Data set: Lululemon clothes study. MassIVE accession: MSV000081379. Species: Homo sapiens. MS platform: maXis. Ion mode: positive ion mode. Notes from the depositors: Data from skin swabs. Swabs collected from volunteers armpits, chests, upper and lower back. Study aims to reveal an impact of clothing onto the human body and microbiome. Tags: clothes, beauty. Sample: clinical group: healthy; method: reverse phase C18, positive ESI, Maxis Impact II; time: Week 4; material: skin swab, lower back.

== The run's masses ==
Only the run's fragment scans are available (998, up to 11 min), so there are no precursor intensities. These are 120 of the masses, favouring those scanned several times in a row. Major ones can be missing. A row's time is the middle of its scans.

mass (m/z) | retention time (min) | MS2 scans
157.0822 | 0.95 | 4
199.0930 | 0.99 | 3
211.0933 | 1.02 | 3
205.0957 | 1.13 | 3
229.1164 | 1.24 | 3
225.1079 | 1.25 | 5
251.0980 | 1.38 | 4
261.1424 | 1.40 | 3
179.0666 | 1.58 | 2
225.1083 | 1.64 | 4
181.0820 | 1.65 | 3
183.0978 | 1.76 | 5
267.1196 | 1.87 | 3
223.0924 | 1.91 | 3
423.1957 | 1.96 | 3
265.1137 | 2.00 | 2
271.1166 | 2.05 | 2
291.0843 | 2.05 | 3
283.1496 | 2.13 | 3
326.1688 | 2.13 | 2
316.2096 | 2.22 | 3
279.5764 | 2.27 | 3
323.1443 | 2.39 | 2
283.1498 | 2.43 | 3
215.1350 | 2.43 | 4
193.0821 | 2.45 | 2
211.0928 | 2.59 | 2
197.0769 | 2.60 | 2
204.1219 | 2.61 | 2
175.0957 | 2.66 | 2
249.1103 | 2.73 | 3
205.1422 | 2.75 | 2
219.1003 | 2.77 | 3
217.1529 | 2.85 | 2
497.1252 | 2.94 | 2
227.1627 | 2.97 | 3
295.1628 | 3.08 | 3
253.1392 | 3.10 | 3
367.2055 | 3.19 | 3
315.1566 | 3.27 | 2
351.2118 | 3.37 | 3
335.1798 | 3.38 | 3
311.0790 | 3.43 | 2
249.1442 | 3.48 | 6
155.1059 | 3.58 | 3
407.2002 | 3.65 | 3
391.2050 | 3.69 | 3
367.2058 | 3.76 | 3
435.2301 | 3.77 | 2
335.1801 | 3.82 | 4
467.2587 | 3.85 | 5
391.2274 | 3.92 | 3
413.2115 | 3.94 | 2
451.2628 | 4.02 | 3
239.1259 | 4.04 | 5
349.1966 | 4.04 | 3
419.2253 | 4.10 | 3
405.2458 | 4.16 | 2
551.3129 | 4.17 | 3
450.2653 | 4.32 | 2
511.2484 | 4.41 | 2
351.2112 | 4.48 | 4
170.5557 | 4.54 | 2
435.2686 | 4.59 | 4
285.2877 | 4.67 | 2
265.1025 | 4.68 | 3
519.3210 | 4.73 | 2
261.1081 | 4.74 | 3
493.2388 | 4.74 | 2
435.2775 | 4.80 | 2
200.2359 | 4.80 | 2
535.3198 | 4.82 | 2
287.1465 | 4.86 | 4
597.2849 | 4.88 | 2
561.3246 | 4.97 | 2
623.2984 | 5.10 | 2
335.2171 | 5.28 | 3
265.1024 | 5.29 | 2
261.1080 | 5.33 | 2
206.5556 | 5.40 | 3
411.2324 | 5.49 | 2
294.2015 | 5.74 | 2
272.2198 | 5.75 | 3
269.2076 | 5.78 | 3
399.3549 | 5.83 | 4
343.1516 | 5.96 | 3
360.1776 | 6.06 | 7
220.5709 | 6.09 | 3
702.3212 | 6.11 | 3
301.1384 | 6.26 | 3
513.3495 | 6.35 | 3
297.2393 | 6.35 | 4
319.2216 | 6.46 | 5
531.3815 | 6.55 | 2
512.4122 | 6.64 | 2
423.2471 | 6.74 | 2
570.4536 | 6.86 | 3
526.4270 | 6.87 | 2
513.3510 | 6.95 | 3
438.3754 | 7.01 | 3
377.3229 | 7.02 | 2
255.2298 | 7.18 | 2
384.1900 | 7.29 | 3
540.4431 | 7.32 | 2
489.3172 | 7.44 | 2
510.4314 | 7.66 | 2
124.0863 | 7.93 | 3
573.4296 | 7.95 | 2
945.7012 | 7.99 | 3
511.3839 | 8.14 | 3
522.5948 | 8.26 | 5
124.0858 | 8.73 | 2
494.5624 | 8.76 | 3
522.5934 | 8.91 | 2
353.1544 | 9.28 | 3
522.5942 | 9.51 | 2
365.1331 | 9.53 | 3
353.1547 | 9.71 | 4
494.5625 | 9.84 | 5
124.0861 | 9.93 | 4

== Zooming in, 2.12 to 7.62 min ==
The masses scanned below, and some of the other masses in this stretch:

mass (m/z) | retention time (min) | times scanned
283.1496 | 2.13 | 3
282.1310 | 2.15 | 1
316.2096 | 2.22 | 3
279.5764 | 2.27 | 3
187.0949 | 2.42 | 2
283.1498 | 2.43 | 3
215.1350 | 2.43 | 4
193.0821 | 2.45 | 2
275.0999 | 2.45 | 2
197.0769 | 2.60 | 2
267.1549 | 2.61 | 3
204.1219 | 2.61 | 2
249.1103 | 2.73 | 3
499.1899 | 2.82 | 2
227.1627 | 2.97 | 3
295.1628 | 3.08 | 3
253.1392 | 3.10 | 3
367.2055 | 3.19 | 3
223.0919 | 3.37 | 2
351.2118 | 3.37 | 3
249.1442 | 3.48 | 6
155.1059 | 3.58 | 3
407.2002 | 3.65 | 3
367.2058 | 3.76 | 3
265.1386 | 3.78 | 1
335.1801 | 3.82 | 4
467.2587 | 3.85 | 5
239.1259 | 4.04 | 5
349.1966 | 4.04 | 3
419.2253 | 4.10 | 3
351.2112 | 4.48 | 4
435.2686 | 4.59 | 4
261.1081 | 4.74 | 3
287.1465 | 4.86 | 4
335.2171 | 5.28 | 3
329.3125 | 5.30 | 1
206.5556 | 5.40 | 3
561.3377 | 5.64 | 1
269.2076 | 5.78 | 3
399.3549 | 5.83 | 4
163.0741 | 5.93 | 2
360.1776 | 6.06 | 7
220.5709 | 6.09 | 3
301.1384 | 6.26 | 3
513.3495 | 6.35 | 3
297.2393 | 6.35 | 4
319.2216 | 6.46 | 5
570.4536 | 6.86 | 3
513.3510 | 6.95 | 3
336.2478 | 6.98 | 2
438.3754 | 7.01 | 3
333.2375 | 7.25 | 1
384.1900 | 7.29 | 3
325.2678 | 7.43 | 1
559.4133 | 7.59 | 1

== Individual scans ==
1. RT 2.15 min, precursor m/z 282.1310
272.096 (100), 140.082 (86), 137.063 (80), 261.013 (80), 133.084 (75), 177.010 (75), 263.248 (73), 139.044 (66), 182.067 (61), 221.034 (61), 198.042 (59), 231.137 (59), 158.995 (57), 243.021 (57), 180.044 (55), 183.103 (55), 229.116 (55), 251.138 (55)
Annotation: Best ion formula, uncertain: C12H21NNaO5+. This ion alone may not settle the call. Much of the strong signal is not assigned to this ion.

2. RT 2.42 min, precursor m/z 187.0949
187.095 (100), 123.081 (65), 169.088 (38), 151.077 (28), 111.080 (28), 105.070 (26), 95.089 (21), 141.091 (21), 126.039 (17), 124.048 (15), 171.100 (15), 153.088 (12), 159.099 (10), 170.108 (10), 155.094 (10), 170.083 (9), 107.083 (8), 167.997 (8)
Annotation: Best ion formula, uncertain: C9H15O4+.

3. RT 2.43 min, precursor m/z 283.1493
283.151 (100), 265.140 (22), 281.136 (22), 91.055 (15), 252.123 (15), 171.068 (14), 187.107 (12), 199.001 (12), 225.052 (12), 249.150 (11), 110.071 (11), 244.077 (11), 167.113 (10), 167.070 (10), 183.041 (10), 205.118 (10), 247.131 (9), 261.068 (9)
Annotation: Losses from the precursor: H2O to 265.140.

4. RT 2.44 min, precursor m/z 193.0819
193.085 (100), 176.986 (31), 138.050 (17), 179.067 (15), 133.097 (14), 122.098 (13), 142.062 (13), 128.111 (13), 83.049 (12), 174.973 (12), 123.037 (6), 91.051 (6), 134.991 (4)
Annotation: Best ion formula, uncertain: C9H14NaO3+. A better scan would help confirm this.

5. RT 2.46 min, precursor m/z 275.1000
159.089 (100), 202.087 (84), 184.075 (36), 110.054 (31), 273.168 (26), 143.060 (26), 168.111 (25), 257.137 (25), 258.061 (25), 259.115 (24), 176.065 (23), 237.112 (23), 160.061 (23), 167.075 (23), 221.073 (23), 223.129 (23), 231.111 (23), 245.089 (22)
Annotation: Losses from the precursor: CH2O to 245.089, CO2 to 231.111, C5H8O4 to 143.060.

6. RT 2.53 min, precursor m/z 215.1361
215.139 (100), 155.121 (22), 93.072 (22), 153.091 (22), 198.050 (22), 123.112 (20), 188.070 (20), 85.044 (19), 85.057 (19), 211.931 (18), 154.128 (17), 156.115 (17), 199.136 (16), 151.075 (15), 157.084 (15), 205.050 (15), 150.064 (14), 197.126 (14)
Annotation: Best ion formula, uncertain: C10H19N2O3+. A better scan would help confirm this.

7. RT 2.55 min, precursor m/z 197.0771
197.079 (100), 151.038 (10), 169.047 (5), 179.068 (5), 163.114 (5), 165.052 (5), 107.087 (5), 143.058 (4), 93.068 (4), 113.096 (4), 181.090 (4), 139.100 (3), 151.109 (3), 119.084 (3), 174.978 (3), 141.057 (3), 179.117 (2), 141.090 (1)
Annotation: Best ion formula, uncertain: C8H14NaO4+. A better scan would help confirm this.
Assigned peaks:
  113.096: C7H13O+ loss of CHNaO3
  151.038: C6H8NaO3+ loss of C2H6O
  165.052: C7H10NaO3+ loss of CH4O
  169.047: C6H10NaO4+ loss of C2H4
  179.068: C8H12NaO3+ loss of H2O
  197.079: C8H14NaO4+ (precursor)
Chance of each structure for C8H14O4 [M+Na]+:
  10% 2-(2-methyl-1,3-dioxolan-2-yl)ethyl acetate, CC(=O)OCCC1(C)OCCO1
  90% something else

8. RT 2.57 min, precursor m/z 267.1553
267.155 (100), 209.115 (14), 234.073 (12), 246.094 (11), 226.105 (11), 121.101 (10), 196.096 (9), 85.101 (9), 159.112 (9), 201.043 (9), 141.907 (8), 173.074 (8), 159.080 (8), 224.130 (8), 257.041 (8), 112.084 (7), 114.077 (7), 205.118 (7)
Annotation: Best ion formula, uncertain: C13H24NaO4+. A better scan would help confirm this.

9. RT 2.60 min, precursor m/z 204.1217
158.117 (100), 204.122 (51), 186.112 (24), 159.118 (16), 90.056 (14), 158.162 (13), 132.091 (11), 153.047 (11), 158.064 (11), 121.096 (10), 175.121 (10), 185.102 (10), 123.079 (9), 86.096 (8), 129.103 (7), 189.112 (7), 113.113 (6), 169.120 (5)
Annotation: Best ion formula, uncertain: C9H18NO4+.
Assigned peaks:
  86.096: C5H12N+
  90.056: C3H8NO2+
  123.079: C8H11O+
  158.117: C8H16NO2+ loss of CH2O2
  186.112: C9H16NO3+ loss of H2O
  204.122: C9H18NO4+ (precursor)

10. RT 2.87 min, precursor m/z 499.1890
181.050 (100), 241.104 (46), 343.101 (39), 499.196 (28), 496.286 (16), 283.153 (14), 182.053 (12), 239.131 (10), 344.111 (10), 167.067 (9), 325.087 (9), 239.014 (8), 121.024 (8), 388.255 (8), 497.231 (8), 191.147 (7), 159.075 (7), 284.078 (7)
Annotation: Formula candidates: C26H31N2O6S+ 0.08.

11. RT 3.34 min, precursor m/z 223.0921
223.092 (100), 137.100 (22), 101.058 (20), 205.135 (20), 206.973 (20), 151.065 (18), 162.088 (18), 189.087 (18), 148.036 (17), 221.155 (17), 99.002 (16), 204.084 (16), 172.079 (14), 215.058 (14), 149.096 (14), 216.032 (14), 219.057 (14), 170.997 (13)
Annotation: Best ion formula, uncertain: C10H16NaO4+. This ion alone may not settle the call. Much of the strong signal is not assigned to this ion.

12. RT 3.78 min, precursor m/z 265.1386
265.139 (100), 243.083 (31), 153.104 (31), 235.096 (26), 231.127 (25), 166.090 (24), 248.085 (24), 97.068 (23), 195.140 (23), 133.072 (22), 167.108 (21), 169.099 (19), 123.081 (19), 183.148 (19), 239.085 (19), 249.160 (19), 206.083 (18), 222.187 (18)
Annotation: Best ion formula, uncertain: C13H22NaO4+. This ion alone may not settle the call. Much of the strong signal is not assigned to this ion.

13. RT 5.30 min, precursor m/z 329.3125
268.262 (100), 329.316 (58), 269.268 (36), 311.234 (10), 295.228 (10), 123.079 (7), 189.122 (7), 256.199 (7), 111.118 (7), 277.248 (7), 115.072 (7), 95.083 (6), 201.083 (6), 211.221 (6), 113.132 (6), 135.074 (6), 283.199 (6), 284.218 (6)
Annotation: C19H41N2O2+; most likely C19H40N2O2 as [M+H]+. No structure assigned. A better scan would help confirm this.
Assigned peaks:
  111.118: C8H15+
  113.132: C8H17+
  123.079: C8H11O+
  268.262: C17H34NO+ loss of C2H7NO
  329.316: C19H41N2O2+ (precursor)
Chance of each structure for C19H40N2O2 [M+H]+:
  33% N,N-dimethyl-3-(tetradecanoylamino)propan-1-amine oxide, CCCCCCCCCCCCCC(=O)NCCC[N+](C)(C)[O-]
  3% 6-(2-hydroxyethylamino)-N-undecylhexanamide, CCCCCCCCCCCNC(=O)CCCCCNCCO
  64% something else

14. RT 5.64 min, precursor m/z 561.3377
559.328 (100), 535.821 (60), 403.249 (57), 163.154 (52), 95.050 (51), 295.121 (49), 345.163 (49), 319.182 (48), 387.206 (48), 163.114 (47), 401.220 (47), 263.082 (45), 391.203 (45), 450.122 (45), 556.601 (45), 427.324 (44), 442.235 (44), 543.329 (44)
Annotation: Best ion formula, uncertain: C27H54KO9+. This ion alone may not settle the call.

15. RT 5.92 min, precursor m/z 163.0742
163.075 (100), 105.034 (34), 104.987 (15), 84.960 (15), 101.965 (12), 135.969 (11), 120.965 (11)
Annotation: Composition C10H11O2+; not identified further. A better scan would help confirm this.

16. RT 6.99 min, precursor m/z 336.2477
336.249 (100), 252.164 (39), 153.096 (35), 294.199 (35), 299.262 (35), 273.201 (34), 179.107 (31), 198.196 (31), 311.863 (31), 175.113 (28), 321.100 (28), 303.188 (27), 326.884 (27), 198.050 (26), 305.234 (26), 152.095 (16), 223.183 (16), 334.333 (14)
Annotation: Best ion formula, uncertain: C18H35NNaO3+. This ion alone may not settle the call.

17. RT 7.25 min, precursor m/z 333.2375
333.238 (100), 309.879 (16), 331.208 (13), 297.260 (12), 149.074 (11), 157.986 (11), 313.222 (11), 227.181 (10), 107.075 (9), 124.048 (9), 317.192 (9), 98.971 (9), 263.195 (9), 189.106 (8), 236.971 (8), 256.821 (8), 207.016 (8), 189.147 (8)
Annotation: Best ion formula, uncertain: C19H34NaO3+. This ion alone may not settle the call.

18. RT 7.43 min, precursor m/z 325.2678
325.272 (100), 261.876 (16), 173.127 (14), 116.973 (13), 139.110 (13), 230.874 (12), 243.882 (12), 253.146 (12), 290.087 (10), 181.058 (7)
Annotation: Composition C18H38NaO3+; not identified further. This ion alone may not settle the call.

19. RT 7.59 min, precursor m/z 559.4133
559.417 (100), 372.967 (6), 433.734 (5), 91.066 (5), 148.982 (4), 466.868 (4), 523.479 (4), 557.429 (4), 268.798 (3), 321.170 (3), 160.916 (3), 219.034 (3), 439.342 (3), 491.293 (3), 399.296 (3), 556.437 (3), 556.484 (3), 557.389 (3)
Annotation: Best ion formula, uncertain: C29H60NaO8+. This ion alone may not settle the call.

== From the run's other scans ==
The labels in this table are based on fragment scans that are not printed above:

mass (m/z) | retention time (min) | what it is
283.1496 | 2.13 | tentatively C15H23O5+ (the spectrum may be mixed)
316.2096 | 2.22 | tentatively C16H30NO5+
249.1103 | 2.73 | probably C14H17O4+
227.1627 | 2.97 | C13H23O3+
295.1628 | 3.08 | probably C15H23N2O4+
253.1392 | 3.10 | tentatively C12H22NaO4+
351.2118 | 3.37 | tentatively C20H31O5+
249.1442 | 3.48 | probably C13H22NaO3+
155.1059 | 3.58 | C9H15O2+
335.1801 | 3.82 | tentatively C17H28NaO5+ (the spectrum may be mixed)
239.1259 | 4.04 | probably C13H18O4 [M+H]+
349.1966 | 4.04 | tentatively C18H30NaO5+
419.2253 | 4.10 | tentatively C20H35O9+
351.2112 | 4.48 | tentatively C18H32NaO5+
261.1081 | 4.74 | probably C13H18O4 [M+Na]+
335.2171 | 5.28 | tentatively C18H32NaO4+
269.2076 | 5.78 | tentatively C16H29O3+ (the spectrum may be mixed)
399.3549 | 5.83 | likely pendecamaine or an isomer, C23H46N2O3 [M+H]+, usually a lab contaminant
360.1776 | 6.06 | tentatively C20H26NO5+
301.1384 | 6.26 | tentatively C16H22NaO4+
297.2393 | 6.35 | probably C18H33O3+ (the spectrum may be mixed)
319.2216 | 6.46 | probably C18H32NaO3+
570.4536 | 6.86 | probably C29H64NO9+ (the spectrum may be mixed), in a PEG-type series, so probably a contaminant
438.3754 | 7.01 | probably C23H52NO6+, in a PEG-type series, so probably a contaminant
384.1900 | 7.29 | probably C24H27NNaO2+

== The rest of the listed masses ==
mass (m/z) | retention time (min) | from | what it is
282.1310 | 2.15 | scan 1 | tentatively C12H21NNaO5+ (the spectrum may be mixed)
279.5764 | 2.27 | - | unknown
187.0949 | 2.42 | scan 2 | tentatively C9H15O4+
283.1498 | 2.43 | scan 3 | unknown
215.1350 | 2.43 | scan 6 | tentatively C10H19N2O3+
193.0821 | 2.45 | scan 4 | tentatively C9H14NaO3+
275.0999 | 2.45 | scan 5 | unknown
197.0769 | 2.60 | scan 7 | tentatively C8H14NaO4+
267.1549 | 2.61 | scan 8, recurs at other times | tentatively C13H24NaO4+ (perhaps background, or a peak's tail)
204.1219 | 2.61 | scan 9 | tentatively C9H18NO4+
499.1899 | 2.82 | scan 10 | unknown
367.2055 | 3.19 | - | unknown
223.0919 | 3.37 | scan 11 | tentatively C10H16NaO4+ (the spectrum may be mixed)
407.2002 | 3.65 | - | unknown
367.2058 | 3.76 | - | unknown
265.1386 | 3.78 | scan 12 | tentatively C13H22NaO4+ (the spectrum may be mixed)
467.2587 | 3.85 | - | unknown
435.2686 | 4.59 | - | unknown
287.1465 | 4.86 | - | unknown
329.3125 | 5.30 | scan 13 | probably C19H40N2O2 [M+H]+
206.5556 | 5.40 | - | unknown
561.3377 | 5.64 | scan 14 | tentatively C27H54KO9+
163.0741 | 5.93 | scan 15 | probably C10H11O2+
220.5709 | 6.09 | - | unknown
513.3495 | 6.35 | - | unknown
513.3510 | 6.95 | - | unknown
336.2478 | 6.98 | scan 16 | tentatively C18H35NNaO3+
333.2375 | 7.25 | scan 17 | tentatively C19H34NaO3+
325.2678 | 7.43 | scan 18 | probably C18H38NaO3+
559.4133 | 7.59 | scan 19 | tentatively C29H60NaO8+